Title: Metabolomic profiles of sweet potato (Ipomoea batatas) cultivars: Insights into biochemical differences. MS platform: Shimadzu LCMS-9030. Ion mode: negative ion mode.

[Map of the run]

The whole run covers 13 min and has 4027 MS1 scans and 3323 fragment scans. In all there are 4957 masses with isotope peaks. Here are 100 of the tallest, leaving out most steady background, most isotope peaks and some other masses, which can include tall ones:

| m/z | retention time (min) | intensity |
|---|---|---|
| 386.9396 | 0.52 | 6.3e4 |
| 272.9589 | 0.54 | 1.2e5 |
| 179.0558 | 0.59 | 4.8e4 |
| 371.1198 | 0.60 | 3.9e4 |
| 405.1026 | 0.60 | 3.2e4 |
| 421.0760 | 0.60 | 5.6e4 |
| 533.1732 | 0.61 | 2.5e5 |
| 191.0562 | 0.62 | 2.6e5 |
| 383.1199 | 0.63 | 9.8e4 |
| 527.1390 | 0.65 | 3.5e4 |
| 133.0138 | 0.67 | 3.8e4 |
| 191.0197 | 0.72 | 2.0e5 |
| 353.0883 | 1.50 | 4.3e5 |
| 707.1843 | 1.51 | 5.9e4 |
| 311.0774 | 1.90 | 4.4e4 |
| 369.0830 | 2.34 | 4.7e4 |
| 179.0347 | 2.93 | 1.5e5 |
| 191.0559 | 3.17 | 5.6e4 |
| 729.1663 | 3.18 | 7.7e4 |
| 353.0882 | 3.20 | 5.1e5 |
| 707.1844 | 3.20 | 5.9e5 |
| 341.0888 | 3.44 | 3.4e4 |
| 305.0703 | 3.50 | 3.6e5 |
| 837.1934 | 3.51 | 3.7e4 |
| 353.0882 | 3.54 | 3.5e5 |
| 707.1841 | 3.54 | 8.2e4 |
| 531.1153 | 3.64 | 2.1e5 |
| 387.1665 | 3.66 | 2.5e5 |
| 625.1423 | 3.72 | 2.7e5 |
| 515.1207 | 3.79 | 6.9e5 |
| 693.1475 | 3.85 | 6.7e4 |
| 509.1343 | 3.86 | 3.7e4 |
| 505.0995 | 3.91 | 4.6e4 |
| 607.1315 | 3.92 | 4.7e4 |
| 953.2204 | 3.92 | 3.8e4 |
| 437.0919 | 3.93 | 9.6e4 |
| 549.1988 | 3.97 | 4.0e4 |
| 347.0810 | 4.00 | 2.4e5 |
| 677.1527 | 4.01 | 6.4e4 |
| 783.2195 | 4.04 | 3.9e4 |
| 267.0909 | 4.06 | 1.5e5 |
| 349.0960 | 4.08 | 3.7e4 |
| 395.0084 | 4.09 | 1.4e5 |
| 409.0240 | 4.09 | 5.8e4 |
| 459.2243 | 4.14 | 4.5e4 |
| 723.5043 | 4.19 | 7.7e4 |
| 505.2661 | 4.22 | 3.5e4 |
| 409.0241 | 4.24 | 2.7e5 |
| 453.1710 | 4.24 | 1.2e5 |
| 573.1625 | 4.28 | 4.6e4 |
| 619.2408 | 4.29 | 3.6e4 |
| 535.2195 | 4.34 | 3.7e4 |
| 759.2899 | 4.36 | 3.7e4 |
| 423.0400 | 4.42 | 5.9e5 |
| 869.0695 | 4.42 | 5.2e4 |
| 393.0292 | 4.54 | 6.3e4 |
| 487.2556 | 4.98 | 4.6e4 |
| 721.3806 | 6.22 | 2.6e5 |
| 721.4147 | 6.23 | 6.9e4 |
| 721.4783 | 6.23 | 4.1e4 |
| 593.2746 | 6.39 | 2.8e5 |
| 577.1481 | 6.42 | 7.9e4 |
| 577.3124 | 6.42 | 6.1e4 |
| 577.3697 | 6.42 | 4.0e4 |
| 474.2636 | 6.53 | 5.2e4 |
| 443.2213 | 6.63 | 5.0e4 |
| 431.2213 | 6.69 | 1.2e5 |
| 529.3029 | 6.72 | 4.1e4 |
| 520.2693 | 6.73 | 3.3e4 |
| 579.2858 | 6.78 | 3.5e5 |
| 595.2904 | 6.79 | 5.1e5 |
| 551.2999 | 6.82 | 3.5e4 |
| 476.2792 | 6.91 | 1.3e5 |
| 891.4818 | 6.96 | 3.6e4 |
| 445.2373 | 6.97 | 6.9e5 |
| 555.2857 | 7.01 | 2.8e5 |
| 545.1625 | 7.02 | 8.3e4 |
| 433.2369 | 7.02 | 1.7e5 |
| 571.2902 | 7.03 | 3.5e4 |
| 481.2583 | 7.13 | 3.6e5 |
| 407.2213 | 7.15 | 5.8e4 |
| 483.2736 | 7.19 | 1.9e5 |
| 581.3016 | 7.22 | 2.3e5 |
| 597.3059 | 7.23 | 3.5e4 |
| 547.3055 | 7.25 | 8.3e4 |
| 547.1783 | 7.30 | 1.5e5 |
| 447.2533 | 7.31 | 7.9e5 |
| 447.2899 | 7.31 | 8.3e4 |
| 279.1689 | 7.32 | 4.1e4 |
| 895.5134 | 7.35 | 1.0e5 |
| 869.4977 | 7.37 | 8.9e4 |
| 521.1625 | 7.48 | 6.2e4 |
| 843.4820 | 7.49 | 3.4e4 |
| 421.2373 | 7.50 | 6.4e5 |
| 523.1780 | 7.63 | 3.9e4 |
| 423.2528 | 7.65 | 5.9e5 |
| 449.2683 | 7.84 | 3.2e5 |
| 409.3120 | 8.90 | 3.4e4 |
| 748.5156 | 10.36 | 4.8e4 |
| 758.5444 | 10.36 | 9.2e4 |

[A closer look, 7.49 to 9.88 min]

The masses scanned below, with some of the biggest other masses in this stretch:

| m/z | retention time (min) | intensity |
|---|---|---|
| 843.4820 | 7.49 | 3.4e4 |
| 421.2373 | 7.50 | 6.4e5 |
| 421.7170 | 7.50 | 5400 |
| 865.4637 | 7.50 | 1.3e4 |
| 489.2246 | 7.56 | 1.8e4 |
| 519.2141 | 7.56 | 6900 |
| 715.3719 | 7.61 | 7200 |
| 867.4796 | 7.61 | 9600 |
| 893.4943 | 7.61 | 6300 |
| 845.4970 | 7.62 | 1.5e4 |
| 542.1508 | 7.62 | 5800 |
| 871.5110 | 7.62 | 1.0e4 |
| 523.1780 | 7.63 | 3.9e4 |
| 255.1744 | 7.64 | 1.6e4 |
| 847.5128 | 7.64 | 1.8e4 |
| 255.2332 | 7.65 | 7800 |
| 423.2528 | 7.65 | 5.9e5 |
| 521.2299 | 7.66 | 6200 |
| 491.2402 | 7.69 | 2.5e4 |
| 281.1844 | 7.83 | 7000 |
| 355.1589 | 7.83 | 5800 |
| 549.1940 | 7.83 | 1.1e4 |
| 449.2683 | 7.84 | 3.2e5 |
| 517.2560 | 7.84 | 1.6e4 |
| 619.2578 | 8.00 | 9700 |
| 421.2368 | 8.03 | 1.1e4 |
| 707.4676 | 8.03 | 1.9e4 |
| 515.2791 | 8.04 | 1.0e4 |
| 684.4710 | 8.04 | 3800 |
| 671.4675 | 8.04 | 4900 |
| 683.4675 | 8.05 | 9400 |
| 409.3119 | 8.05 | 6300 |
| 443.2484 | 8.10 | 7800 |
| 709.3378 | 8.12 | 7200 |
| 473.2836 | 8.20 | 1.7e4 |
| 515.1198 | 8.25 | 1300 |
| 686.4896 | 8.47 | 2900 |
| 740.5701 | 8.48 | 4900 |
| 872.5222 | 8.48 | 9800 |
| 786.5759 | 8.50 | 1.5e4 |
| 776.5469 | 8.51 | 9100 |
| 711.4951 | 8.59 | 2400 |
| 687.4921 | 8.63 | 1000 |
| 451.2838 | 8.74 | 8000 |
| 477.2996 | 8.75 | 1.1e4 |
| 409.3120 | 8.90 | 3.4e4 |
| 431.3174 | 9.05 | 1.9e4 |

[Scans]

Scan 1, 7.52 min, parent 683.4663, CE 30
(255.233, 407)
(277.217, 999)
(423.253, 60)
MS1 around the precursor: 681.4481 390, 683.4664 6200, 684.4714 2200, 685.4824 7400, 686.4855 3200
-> Likely formula C38H69O8P ([M-H]-, ion C38H68O8P-). Confidence 0.99. Likely class: Glycerophospholipids.
Peak assignments:
423.253 C20H40O7P-
277.217 C18H29O2-
255.233 C16H31O2-
Candidates for C38H69O8P [M-H]-, with the chance of each:
CCCCCC=CCC=CCC=CCCCCC(=O)OC(COC(=O)CCCCCCCCCCCCCCC)COP(=O)(O)OC (in silico), p=10%
CCC=CCC=CCC=CCCCCCCCC(=O)OCC(COP(=O)(O)OC)OC(=O)CCCCCCCCCCCCCCC (in silico), p=7%
other, p=83%

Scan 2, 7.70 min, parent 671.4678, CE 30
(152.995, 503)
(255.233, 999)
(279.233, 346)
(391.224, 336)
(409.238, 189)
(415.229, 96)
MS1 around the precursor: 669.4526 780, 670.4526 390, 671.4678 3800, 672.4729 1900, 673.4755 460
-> Lipid: PA 16:0_18:2 (C37H69O8P, [M-H]-).
Peak assignments:
391.224 C19H36O6P-
279.233 C18H31O2-
255.233 C16H31O2-
152.995 C3H6O5P-

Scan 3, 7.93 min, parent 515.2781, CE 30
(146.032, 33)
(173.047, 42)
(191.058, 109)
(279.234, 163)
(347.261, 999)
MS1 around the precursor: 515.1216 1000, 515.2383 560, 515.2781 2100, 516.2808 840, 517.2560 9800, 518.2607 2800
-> Unassigned.

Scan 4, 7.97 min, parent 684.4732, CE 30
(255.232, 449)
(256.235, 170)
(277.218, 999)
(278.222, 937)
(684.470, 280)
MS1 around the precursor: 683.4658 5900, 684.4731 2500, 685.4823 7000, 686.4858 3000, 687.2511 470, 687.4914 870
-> Likely the lipid PA 35:3 (C38H69O8P, [M-H]-). The selected precursor is its M+1 isotope peak. Confidence 0.75.

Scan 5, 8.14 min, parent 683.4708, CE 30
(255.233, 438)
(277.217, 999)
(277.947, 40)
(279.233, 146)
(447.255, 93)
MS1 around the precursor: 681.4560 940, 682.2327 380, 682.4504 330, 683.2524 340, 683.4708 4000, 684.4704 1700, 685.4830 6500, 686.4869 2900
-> Likely formula C38H69O8P ([M-H]-, ion C38H68O8P-). Confidence 0.98. Likely class: Glycerophospholipids.
Peak assignments:
279.233 C18H31O2-
277.217 C18H29O2-
255.233 C16H31O2-
Candidates for C38H69O8P [M-H]-, with the chance of each:
CCC=CCC=CCC=CCCCCCCCC(=O)OC(COC(=O)CCCCCCCCCCCCCCC)COP(=O)(O)OC, p=28%
CCC=CCC=CCC=CCCCCCCCC(=O)OCC(COP(=O)(O)OC)OC(=O)CCCCCCCCCCCCCCC (in silico), p=4%
other, p=68%

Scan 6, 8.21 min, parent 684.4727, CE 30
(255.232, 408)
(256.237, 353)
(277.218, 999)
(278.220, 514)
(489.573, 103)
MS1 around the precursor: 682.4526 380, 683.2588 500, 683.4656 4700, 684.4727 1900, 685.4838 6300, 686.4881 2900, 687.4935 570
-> Likely the lipid PA 35:3 (C38H69O8P, [M-H]-). The selected precursor is its M+1 isotope peak. Confidence 0.83.

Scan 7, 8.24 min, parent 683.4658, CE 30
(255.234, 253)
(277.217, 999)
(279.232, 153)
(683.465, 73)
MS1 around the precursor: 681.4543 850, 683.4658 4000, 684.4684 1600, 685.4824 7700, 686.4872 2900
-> Likely formula C38H69O8P ([M-H]-, ion C38H68O8P-). Confidence 0.98. Likely class: Glycerophospholipids.
Peak assignments:
683.465 precursor
279.232 C18H31O2-
277.217 C18H29O2-
255.234 C16H31O2-
Candidates for C38H69O8P [M-H]-, with the chance of each:
CCC=CCC=CCC=CCCCCCCCC(=O)OC(COC(=O)CCCCCCCCCCCCCCC)COP(=O)(O)OC, p=28%
CCC=CCC=CCC=CCCCCCCCC(=O)OCC(COP(=O)(O)OC)OC(=O)CCCCCCCCCCCCCCC (in silico), p=4%
other, p=68%

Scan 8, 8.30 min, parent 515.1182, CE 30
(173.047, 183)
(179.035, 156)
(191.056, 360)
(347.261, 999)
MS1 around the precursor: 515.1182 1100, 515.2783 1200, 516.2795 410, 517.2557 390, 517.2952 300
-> Ion formula C25H23O12-; adduct and structure open. Much of the strong signal is not assigned to this ion. The spectrum may be mixed.

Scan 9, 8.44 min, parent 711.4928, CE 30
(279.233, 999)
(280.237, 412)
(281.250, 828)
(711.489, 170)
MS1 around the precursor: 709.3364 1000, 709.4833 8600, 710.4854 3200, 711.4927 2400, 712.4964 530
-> Ion formula C40H70O8P-; adduct and structure open. The selected precursor is its M+2 isotope peak.

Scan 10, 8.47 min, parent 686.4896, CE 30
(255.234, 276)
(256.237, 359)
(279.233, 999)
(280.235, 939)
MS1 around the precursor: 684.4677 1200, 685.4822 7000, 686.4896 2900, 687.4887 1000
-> Ion formula C38H70O8P-; adduct and structure open. The selected precursor is its M+1 isotope peak.

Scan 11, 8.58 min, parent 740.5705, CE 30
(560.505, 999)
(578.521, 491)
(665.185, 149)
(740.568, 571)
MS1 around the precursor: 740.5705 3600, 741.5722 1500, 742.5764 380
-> Likely formula C42H79NO9 ([M-H]-, ion C42H78NO9-). Confidence 0.92. Likely class: Sphingolipids. A better scan would help confirm this.
Peak assignments:
740.568 precursor
560.505 C36H66NO3-

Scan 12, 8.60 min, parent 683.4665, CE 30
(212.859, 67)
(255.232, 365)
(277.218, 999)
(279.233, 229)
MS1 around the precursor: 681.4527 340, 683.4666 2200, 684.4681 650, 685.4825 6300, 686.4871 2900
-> Likely formula C38H69O8P ([M-H]-, ion C38H68O8P-). Confidence 0.98. Likely class: Glycerophospholipids.
Peak assignments:
279.233 C18H31O2-
277.218 C18H29O2-
255.232 C16H31O2-
Candidates for C38H69O8P [M-H]-, with the chance of each:
CCC=CCC=CCC=CCCCCCCCC(=O)OC(COC(=O)CCCCCCCCCCCCCCC)COP(=O)(O)OC, p=28%
CCC=CCC=CCC=CCCCCCCCC(=O)OCC(COP(=O)(O)OC)OC(=O)CCCCCCCCCCCCCCC (in silico), p=4%
other, p=68%

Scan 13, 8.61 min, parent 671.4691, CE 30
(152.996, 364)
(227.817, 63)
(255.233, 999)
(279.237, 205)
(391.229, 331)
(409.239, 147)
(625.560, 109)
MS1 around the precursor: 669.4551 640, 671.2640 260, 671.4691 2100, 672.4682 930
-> Ion formula C37H68O8P-; adduct and structure open. Confidence 0.98. Likely class: Glycerophospholipids. A better scan would help confirm this.
Peak assignments:
255.233 C16H31O2-
152.996 C3H6O5P-

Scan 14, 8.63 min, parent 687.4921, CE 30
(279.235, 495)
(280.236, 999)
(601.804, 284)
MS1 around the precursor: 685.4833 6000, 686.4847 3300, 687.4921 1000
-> Tentative composition C38H70O8P-. The selected precursor is its M+2 isotope peak.

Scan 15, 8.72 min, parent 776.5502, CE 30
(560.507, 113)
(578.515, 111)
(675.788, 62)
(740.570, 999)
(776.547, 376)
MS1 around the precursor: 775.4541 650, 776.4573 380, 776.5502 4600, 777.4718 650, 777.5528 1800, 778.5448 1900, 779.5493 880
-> Comes out with scan 11, and the two masses fit one molecule, C42H79NO9, as [M-H]- there and [M+Cl]- here. Likely the lipid HexCer 36:2;O3 (C42H79NO9, [M+Cl]-). Confidence 0.84.
Peak assignments:
776.547 precursor
740.570 C42H78NO9-
578.515 C36H68NO4-
560.507 C36H66NO3-

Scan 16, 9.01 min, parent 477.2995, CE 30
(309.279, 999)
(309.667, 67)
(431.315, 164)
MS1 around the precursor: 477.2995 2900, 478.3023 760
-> Tentative composition C29H42NaO4-. This ion alone may not settle the call. Confidence 0.79.
Peak assignments:
309.279 C20H37O2-

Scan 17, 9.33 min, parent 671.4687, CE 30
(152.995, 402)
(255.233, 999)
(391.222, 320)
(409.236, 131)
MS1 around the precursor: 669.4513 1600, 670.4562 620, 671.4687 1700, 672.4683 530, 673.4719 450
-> Likely formula C37H69O8P ([M-H]-, ion C37H68O8P-). Confidence 0.99. Likely class: Glycerophospholipids.
Peak assignments:
409.236 C19H38O7P-
255.233 C16H31O2-
152.995 C3H6O5P-

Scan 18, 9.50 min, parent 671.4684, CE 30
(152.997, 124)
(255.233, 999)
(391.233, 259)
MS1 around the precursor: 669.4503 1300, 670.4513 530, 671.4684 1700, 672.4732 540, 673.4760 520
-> Likely formula C37H69O8P ([M-H]-, ion C37H68O8P-). Confidence 0.91. Likely class: Glycerophospholipids.
Peak assignments:
255.233 C16H31O2-
152.997 C3H6O5P-

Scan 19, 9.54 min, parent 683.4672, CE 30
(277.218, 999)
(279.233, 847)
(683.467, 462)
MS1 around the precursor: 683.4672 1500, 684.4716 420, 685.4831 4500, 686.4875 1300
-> Tentative composition C38H68O8P-. Confidence 0.83. Likely class: Glycerophospholipids.
Peak assignments:
683.467 precursor
279.233 C18H31O2-
277.218 C18H29O2-

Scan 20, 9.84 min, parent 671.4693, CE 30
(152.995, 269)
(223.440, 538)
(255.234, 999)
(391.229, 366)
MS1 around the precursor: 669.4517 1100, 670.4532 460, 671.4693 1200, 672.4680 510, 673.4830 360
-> Ion formula C37H68O8P-; adduct and structure open.

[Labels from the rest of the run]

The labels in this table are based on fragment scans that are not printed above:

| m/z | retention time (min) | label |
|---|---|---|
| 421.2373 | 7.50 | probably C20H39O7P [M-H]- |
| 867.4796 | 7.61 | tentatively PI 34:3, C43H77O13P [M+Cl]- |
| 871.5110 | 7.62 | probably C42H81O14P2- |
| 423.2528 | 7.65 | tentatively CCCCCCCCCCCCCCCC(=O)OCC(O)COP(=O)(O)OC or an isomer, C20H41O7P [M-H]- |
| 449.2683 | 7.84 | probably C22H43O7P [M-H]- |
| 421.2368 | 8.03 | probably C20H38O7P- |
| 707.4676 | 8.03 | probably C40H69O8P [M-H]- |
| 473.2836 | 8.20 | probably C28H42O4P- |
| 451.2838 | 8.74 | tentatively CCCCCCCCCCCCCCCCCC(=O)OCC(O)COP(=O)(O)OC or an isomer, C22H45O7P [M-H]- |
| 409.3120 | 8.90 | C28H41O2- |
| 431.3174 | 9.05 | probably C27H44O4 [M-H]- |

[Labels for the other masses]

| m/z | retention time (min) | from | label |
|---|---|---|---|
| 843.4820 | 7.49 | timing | probably [2M-H]- of the molecule that gives 421.2373 (C20H39O7P) |
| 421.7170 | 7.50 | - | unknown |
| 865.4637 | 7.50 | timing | probably [2M+Na-2H]- of the molecule that gives 421.2373 (C20H39O7P) |
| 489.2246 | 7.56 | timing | probably [M-H+HCOONa]- of the molecule that gives 421.2373 (C20H39O7P) |
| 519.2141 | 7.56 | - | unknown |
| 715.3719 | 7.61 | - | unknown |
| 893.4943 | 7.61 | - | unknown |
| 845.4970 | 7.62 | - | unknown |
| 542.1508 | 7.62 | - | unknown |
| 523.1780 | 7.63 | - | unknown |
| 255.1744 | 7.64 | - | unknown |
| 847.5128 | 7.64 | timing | probably [2M-H]- of the molecule that gives 423.2528 (tentatively CCCCCCCCCCCCCCCC(=O)OCC(O)COP(=O)(O)OC or an isomer) |
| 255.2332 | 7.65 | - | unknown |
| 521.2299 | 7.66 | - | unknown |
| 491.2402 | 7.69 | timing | probably [M-H+HCOONa]- of the molecule that gives 423.2528 (tentatively CCCCCCCCCCCCCCCC(=O)OCC(O)COP(=O)(O)OC or an isomer) |
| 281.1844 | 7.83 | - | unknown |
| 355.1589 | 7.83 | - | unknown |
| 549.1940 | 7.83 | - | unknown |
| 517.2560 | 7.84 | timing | probably [M-H+HCOONa]- of the molecule that gives 449.2683 (C22H43O7P) |
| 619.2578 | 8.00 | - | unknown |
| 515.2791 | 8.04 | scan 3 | unknown |
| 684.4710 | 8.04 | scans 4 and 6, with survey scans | probably an isotope peak of 683.4675 |
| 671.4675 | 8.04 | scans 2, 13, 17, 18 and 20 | PA 16:0_18:2, C37H69O8P [M-H]- |
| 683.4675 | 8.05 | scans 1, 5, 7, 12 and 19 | probably C38H69O8P [M-H]- |
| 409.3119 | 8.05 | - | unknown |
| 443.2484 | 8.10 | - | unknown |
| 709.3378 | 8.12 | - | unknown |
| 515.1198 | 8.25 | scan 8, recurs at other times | probably C25H23O12- (the spectrum may be mixed) (perhaps background, or a peak's tail) |
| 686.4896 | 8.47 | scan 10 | perhaps an isotope peak of C38H70O8P- |
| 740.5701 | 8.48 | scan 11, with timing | probably [M-H]- of the molecule that gives 776.5469 (likely HexCer 36:2;O3) |
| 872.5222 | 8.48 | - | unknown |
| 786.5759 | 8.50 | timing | probably [M+HCOO]- of the molecule that gives 776.5469 (likely HexCer 36:2;O3) |
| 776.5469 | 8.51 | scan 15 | likely HexCer 36:2;O3, C42H79NO9 [M+Cl]- |
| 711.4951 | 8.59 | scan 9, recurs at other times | perhaps an isotope peak of C40H70O8P- (perhaps background, or a peak's tail) |
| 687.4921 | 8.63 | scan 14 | perhaps an isotope peak of C38H70O8P- |
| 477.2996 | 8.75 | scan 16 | tentatively C29H42NaO4- |

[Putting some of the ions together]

- At 7.50 min, 4 masses probably come from one molecule, C20H39O7P: 421.2373 [M-H]-, 489.2246 [M-H+HCOONa]-, 843.4820 [2M-H]- and 865.4637 [2M+Na-2H]-.
- At 7.65 min, 3 masses probably come from one molecule, tentatively CCCCCCCCCCCCCCCC(=O)OCC(O)COP(=O)(O)OC or an isomer (C20H41O7P): 423.2528 [M-H]-, 491.2402 [M-H+HCOONa]- and 847.5128 [2M-H]-.
- At 7.84 min, 2 masses probably come from one molecule, C22H43O7P: 449.2683 [M-H]- and 517.2560 [M-H+HCOONa]-.
- At 8.51 min, 3 masses probably come from one molecule, likely HexCer 36:2;O3 (C42H79NO9): 776.5469 [M+Cl]-, 740.5701 [M-H]- and 786.5759 [M+HCOO]-.